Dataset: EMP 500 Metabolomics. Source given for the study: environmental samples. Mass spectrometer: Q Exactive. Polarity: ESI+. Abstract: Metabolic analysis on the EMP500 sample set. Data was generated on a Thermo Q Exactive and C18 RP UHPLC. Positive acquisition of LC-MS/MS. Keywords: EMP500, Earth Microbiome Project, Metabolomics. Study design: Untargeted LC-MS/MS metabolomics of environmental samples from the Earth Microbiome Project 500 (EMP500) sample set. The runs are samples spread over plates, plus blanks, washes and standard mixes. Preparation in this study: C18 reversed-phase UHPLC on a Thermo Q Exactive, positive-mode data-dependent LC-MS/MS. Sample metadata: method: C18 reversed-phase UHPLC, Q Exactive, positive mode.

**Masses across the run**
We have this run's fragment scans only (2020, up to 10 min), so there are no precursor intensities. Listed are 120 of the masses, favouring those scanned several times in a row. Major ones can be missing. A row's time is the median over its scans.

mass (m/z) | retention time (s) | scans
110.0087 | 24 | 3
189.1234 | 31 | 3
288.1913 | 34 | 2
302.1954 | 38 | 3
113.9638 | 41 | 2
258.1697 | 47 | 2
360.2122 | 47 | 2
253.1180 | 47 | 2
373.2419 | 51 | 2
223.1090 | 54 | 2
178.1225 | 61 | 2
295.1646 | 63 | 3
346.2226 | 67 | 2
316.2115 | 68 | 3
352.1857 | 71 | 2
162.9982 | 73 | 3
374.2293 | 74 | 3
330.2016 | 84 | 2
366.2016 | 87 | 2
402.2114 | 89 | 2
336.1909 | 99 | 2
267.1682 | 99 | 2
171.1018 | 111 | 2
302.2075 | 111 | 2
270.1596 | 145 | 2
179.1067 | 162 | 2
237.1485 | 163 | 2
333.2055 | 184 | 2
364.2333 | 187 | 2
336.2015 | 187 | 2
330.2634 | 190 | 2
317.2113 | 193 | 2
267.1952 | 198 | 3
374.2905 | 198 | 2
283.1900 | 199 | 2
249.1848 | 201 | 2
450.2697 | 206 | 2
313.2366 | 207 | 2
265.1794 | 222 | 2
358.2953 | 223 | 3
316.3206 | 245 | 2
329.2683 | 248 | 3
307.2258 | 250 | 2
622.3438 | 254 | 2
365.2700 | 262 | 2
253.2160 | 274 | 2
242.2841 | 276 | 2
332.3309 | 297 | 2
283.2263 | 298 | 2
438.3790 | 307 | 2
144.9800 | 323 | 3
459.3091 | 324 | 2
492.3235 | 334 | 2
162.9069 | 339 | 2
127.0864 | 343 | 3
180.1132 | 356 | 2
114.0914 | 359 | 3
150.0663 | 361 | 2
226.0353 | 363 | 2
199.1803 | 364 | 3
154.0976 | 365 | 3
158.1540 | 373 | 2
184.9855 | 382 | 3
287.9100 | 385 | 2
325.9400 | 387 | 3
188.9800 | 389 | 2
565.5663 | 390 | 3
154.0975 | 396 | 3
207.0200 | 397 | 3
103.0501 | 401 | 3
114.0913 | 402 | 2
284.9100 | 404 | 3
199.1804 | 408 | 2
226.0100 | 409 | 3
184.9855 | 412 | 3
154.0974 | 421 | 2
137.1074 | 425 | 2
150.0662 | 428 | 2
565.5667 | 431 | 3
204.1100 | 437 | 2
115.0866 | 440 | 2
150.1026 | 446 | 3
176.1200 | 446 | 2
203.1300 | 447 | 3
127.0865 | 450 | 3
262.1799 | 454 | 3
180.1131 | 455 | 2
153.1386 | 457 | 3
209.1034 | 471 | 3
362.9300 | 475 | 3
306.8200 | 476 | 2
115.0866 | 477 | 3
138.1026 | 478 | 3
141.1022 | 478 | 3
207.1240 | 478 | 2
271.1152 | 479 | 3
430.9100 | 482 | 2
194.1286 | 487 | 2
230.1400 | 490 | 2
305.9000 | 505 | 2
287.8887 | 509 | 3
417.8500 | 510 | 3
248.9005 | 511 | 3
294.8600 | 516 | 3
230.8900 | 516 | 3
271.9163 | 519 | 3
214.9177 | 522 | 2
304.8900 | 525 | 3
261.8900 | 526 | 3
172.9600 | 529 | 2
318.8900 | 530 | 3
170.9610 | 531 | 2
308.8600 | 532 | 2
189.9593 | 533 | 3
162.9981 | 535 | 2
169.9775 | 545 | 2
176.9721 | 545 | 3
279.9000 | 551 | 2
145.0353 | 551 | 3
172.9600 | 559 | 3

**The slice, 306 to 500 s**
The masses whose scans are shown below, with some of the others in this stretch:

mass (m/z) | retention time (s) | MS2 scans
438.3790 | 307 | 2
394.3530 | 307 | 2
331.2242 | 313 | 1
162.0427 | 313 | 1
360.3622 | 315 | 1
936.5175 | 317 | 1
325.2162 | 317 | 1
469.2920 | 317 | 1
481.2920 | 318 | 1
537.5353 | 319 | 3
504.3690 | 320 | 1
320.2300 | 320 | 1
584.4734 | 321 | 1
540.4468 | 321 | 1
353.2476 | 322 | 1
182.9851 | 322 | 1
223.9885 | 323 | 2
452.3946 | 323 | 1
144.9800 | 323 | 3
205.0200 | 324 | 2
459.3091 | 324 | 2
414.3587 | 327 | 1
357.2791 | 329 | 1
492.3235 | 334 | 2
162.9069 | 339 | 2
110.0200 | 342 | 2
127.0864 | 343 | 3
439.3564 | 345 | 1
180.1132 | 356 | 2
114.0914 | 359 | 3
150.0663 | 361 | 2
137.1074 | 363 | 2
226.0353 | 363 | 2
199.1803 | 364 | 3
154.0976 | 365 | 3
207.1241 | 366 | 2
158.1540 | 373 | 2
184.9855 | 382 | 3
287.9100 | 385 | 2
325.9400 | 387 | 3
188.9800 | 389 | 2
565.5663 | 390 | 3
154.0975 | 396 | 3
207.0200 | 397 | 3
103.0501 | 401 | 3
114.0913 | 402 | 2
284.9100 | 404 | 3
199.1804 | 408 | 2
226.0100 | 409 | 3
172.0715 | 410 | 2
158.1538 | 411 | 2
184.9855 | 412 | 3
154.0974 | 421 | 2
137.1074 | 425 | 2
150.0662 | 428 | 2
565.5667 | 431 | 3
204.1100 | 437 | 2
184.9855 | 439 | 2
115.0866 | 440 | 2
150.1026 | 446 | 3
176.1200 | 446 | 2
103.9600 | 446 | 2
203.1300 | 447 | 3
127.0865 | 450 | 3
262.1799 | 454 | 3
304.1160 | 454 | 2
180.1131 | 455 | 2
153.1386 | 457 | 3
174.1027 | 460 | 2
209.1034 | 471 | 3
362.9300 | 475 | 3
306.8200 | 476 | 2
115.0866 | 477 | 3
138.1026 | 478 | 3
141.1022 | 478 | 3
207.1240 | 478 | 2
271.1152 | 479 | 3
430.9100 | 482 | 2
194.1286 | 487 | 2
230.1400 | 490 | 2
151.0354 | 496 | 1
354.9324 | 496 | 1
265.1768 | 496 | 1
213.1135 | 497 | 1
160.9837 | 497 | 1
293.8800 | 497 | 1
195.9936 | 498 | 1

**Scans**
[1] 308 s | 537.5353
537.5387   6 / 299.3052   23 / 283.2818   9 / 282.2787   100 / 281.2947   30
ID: Tentatively N-[2-(hexadecanoylamino)ethyl]hexadecanamide, CCCCCCCCCCCCCCCC(=O)NCCNC(=O)CCCCCCCCCCCCCCC or a related isomer (C34H68N2O2, [M+H]+).
Peaks: m/z 537.5387 C34H69N2O2+ (precursor); m/z 299.3052 C18H39N2O+; m/z 282.2787 C18H36NO+; m/z 281.2947 C18H37N2+

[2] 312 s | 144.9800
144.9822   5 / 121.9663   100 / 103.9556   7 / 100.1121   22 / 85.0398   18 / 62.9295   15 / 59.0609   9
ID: Likely inorganic or metal-containing ion. This scan alone may not settle the call.

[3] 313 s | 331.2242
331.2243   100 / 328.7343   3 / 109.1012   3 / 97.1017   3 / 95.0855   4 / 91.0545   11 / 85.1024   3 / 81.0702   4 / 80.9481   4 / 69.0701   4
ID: Ion formula probably C19H32NaO3+. Another ion of the same compound would help confirm this.
Peaks: m/z 331.2243 C19H32NaO3+ (precursor); m/z 109.1012 C8H13+; m/z 97.1017 C7H13+; m/z 95.0855 C7H11+; m/z 91.0545 C7H7+; m/z 81.0702 C6H9+; m/z 69.0701 C5H9+

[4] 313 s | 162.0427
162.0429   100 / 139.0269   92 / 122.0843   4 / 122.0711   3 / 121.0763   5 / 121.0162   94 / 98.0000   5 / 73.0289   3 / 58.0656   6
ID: Probably not a sample metabolite as such: calcium adduct ion, CaC2H10N4O2+.

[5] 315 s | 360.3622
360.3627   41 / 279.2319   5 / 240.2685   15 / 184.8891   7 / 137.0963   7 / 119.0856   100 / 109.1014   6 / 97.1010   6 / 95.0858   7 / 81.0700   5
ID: Tentatively (4-ethylphenyl)methyl-dimethyl-tetradecylazanium, CCCCCCCCCCCCCC[N+](C)(C)Cc1ccc(CC)cc1 or a related isomer (C25H46N, [M]+). Class: Benzene and substituted derivatives.
Peaks: m/z 360.3627 C25H46N+ (precursor); m/z 240.2685 C16H34N+; m/z 119.0856 C9H11+; m/z 109.1014 C8H13+; m/z 97.1010 C7H13+; m/z 95.0858 C7H11+; m/z 81.0700 C6H9+

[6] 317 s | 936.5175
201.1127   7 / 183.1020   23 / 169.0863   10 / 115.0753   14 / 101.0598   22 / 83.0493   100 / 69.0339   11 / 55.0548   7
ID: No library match. Formula: undetermined. Fragments with one fitting formula: 69.0339 C4H5O+, 55.0548 C4H7+.

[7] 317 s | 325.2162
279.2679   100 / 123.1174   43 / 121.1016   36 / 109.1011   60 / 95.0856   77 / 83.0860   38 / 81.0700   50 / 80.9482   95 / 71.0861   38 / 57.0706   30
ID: Ion formula probably C22H29O2+.
Peaks: m/z 123.1174 C9H15+; m/z 121.1016 C9H13+; m/z 109.1011 C8H13+; m/z 95.0856 C7H11+; m/z 83.0860 C6H11+; m/z 81.0700 C6H9+; m/z 71.0861 C5H11+; m/z 57.0706 C4H9+

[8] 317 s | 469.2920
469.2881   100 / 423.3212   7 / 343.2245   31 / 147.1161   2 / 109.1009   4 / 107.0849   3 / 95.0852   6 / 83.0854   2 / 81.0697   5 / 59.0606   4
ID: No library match. Formula: undetermined. Fragments with one fitting formula: 109.1009 C8H13+, 107.0849 C8H11+, 95.0852 C7H11+, 83.0854 C6H11+, 81.0697 C6H9+, 59.0606 C2H7N2+.

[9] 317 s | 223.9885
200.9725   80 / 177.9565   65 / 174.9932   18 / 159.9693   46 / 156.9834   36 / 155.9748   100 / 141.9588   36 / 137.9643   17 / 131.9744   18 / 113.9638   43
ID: Likely inorganic or metal-containing ion.

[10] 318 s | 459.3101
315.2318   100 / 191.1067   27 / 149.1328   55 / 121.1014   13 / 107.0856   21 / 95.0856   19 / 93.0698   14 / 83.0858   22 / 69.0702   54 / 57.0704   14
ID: Tentatively Chaxine B, CC(C)C(C)C=CC(C)C1CCC2C(=CC(=O)OC3(C)CCC(O)CC3=O)C(=O)CCC21C or a related isomer (C28H42O5, [M+H]+). Class: Prenol lipids.
Ranked candidates for C28H42O5 [M+H]+: Chaxine B, CC(C)C(C)C=CC(C)C1CCC2C(=CC(=O)OC3(C)CCC(O)CC3=O)C(=O)CCC21C: 0.41; CC(C)C(C)C=CC(C)C1CCC2C(=CC(=O)OC3CCC(C)(O)C(=O)C3)C(=O)CCC21C: 0.16; something else: 0.43
Peaks: m/z 315.2318 C21H31O2+; m/z 191.1067 C12H15O2+; m/z 149.1328 C11H17+; m/z 121.1014 C9H13+; m/z 107.0856 C8H11+; m/z 95.0856 C7H11+; m/z 93.0698 C7H9+; m/z 83.0858 C6H11+; m/z 69.0702 C5H9+; m/z 57.0704 C4H9+

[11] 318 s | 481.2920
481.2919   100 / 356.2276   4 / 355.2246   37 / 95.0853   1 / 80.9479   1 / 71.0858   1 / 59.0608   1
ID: C28H42NaO5+; most likely C28H42O5 as [M+Na]+. No structure assigned. Class: Prenol lipids.
Peaks: m/z 481.2919 C28H42NaO5+ (precursor); m/z 355.2246 C21H32NaO3+

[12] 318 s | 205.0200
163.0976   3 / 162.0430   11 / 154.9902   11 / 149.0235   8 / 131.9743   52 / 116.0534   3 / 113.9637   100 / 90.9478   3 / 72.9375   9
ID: Likely inorganic or metal-containing ion.

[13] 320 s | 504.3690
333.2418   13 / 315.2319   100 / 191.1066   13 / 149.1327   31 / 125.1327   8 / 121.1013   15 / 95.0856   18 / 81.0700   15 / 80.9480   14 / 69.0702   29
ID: C30H50NO5+; most likely C30H46O5 as [M+NH4]+. No structure assigned.
Peaks: m/z 333.2418 C21H33O3+; m/z 315.2319 C21H31O2+; m/z 191.1066 C12H15O2+; m/z 149.1327 C11H17+; m/z 125.1327 C9H17+; m/z 121.1013 C9H13+; m/z 95.0856 C7H11+; m/z 81.0700 C6H9+; m/z 69.0702 C5H9+

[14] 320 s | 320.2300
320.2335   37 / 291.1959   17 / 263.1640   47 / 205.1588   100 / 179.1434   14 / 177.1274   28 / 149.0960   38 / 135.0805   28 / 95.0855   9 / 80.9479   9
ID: Ion formula probably C20H31O3+. What was isolated is the M+1 isotope of that ion.

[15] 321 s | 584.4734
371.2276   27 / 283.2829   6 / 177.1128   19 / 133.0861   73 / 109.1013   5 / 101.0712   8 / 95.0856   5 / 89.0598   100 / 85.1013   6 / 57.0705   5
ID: Tentatively CCCCCCCCCCCCCCOCCOCCOCCOCCOCCOCCOCCOCCO or a related isomer (C30H62O9, [M+NH4]+). Class: Organooxygen compounds.
Peaks: m/z 371.2276 C16H35O9+; m/z 177.1128 C8H17O4+; m/z 133.0861 C6H13O3+; m/z 109.1013 C8H13+; m/z 95.0856 C7H11+; m/z 89.0598 C4H9O2+; m/z 85.1013 C6H13+; m/z 57.0705 C4H9+

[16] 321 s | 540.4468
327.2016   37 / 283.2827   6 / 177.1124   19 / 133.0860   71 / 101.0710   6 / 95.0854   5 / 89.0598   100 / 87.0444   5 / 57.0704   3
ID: Tentatively CCCCCCCCCCCCCCOCCOCCOCCOCCOCCOCCOCCO or a related isomer (C28H58O8, [M+NH4]+). Class: Organooxygen compounds.
Peaks: m/z 327.2016 C14H31O8+; m/z 95.0854 C7H11+; m/z 87.0444 C4H7O2+

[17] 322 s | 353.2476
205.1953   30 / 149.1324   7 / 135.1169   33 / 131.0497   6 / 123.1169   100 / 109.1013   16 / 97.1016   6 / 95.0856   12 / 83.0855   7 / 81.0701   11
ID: C24H33O2+; most likely C24H32O2 as [M+H]+. No structure assigned.
Ranked candidates for C24H32O2 [M+H]+: CC1CCC2C(C)(C)C3CC12CCC3(C)OC(=O)C=Cc1ccccc1: 0.06; CC1=CCCC2(C)CCC(C(C)C)C(OC(=O)C=Cc3ccccc3)C12: 0.06; something else: 0.88
Peaks: m/z 205.1953 C15H25+; m/z 149.1324 C11H17+; m/z 135.1169 C10H15+; m/z 131.0497 C9H7O+; m/z 123.1169 C9H15+; m/z 109.1013 C8H13+; m/z 97.1016 C7H13+; m/z 95.0856 C7H11+; m/z 83.0855 C6H11+; m/z 81.0701 C6H9+

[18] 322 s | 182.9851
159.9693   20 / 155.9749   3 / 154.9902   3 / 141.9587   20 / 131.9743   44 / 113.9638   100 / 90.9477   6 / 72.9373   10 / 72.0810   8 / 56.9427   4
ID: Likely inorganic or metal-containing ion.

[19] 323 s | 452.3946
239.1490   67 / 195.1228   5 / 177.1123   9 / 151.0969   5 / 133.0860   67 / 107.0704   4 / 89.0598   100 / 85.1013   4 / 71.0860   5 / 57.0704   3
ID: Likely CCCCCCCCCCCCCCOCCOCCOCCOCCOCCO or a close isomer (C24H50O6, [M+NH4]+). Class: Organooxygen compounds.
Peaks: m/z 239.1490 C10H23O6+; m/z 195.1228 C8H19O5+; m/z 151.0969 C6H15O4+; m/z 71.0860 C5H11+

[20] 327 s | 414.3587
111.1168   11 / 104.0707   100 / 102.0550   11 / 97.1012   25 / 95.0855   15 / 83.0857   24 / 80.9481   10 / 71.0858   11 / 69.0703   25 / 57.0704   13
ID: Ion formula C24H48NO4+; adduct and structure open. Class: Carboxylic acids and derivatives.
Peaks: m/z 111.1168 C8H15+; m/z 104.0707 C4H10NO2+; m/z 102.0550 C4H8NO2+; m/z 97.1012 C7H13+; m/z 95.0855 C7H11+; m/z 83.0857 C6H11+; m/z 71.0858 C5H11+; m/z 69.0703 C5H9+; m/z 57.0704 C4H9+

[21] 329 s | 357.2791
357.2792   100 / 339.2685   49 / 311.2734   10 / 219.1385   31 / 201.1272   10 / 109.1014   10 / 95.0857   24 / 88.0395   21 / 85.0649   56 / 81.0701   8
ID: Ion formula C24H37O2+; adduct and structure open.
Peaks: m/z 357.2792 C24H37O2+ (precursor); m/z 339.2685 C24H35O+; m/z 311.2734 C23H35+; m/z 219.1385 C14H19O2+; m/z 201.1272 C14H17O+; m/z 109.1014 C8H13+; m/z 95.0857 C7H11+; m/z 85.0649 C5H9O+; m/z 81.0701 C6H9+

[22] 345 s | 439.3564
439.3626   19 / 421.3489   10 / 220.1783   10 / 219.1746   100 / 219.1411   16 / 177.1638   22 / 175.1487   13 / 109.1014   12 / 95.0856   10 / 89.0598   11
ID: C30H47O2+; most likely C30H46O2 as [M+H]+. No structure assigned. Class: Prenol lipids.
Peaks: m/z 439.3626 C30H47O2+ (precursor); m/z 421.3489 C30H45O+; m/z 219.1746 C15H23O+; m/z 177.1638 C13H21+; m/z 175.1487 C13H19+; m/z 109.1014 C8H13+; m/z 95.0856 C7H11+

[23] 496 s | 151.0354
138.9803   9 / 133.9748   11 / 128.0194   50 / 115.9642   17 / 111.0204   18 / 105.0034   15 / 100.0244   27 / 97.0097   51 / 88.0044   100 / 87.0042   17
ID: Probably not a sample metabolite as such: magnesium adduct ion, MgC5H7N2O2+. This scan alone may not settle the call.

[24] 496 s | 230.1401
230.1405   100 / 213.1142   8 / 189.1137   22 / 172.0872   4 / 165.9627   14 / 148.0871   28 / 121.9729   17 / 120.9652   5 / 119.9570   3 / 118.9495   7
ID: Ion formula probably C12H16N5+.
Peaks: m/z 230.1405 C12H16N5+ (precursor); m/z 213.1142 C12H13N4+; m/z 189.1137 C10H13N4+; m/z 172.0872 C10H10N3+; m/z 148.0871 C8H10N3+

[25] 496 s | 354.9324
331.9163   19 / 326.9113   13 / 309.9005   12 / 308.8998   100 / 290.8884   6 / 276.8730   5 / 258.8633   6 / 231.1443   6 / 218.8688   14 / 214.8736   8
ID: Likely inorganic or metal-containing ion.

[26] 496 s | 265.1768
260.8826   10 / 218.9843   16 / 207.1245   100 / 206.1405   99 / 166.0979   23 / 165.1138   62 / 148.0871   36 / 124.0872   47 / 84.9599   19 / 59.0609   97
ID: Ion formula probably C12H21N6O+. Another ion of the same compound would help confirm this.
Peaks: m/z 207.1245 C10H15N4O+; m/z 206.1405 C10H16N5+; m/z 166.0979 C8H12N3O+; m/z 165.1138 C8H13N4+; m/z 148.0871 C8H10N3+; m/z 124.0872 C6H10N3+; m/z 59.0609 C2H7N2+

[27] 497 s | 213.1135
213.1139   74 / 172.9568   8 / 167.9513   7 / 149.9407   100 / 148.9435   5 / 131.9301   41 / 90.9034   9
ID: Likely inorganic or metal-containing ion.

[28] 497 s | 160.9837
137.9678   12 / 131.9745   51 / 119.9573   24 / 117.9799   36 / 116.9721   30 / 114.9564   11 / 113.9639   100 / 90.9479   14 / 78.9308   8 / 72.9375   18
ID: Likely inorganic or metal-containing ion.

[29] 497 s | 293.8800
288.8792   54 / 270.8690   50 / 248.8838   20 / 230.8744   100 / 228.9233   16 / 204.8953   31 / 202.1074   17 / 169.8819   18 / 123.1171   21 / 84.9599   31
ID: Likely inorganic or metal-containing ion.

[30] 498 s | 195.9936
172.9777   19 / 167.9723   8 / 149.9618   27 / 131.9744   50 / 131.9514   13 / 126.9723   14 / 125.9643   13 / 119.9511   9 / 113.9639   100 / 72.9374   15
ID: Likely inorganic or metal-containing ion.

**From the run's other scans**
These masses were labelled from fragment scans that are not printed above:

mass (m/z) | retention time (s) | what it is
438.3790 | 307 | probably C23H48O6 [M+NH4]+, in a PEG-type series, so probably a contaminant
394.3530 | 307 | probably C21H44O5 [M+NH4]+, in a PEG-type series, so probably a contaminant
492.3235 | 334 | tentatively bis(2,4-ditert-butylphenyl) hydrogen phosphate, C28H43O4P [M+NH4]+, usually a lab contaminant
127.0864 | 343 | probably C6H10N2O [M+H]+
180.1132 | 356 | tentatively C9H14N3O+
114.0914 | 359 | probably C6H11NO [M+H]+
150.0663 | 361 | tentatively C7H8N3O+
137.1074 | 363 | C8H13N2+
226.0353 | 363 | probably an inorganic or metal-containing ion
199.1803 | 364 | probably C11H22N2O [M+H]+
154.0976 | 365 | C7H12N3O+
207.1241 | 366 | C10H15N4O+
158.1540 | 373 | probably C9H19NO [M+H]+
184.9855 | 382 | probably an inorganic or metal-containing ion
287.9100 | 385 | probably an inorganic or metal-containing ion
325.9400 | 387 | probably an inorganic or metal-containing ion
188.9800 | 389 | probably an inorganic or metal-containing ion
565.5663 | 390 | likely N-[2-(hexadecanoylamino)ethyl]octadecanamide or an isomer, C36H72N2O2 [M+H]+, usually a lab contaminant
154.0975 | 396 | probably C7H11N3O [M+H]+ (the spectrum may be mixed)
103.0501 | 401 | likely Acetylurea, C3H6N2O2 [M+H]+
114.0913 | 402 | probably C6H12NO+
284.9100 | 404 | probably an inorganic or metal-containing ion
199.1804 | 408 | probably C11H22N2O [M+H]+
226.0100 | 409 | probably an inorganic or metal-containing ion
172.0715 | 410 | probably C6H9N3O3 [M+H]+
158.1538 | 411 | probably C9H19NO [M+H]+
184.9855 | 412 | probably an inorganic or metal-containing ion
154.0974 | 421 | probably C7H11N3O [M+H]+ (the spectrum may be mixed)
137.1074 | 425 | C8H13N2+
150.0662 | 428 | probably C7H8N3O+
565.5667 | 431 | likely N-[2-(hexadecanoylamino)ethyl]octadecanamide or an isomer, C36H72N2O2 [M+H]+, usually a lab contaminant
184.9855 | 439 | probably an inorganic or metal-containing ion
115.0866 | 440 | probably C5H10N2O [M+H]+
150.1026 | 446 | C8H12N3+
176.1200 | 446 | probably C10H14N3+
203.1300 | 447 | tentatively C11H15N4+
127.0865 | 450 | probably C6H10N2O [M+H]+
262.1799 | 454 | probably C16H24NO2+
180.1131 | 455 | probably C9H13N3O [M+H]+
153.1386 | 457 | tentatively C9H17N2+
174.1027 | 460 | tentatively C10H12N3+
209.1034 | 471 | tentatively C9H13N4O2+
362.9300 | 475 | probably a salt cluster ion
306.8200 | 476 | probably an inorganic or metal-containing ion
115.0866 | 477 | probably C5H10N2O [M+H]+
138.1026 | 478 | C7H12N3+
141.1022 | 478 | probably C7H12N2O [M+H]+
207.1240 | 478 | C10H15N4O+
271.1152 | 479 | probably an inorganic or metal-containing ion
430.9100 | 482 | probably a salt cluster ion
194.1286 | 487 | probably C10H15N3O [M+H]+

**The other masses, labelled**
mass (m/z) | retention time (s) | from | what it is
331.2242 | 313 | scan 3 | tentatively C19H32NaO3+
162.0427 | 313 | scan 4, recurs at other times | probably a calcium adduct ion (perhaps background, or a peak's tail)
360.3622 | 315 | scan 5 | tentatively (4-ethylphenyl)methyl-dimethyl-tetradecylazanium or an isomer, C25H46N [M]+, usually a lab contaminant
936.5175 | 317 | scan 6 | unlabelled
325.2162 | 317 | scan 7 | tentatively C22H29O2+
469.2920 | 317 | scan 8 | unlabelled
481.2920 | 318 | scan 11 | probably C28H42O5 [M+Na]+
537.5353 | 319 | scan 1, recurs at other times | tentatively N-[2-(hexadecanoylamino)ethyl]hexadecanamide or an isomer, C34H68N2O2 [M+H]+, usually a lab contaminant (perhaps background, or a peak's tail)
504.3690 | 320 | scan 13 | probably C30H46O5 [M+NH4]+
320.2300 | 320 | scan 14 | perhaps an isotope peak of C20H31O3+
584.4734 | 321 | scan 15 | tentatively CCCCCCCCCCCCCCOCCOCCOCCOCCOCCOCCOCCOCCO or an isomer, C30H62O9 [M+NH4]+, usually a lab contaminant
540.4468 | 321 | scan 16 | tentatively CCCCCCCCCCCCCCOCCOCCOCCOCCOCCOCCOCCO or an isomer, C28H58O8 [M+NH4]+, usually a lab contaminant
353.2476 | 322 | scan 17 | probably C24H32O2 [M+H]+
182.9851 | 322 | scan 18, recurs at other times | probably an inorganic or metal-containing ion (perhaps background, or a peak's tail)
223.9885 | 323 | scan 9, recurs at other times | probably an inorganic or metal-containing ion (perhaps background, or a peak's tail)
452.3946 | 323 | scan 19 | likely CCCCCCCCCCCCCCOCCOCCOCCOCCOCCO or an isomer, C24H50O6 [M+NH4]+, usually a lab contaminant
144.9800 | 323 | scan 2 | probably an inorganic or metal-containing ion
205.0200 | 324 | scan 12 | probably an inorganic or metal-containing ion
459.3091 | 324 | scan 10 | tentatively Chaxine B or an isomer, C28H42O5 [M+H]+
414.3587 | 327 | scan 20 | C24H48NO4+
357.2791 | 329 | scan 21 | C24H37O2+
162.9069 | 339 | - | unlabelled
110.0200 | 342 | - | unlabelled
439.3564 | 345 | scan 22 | probably C30H46O2 [M+H]+
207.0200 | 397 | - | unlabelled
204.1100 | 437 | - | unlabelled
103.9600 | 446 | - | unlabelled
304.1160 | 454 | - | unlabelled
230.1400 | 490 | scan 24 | tentatively C12H16N5+
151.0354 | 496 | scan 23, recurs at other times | probably a magnesium adduct ion (perhaps background, or a peak's tail)
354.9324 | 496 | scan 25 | probably an inorganic or metal-containing ion
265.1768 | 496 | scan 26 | tentatively C12H21N6O+
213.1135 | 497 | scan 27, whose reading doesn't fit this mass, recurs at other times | unlabelled (perhaps background, or a peak's tail)
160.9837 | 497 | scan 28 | probably an inorganic or metal-containing ion
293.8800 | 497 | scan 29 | probably an inorganic or metal-containing ion
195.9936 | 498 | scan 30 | probably an inorganic or metal-containing ion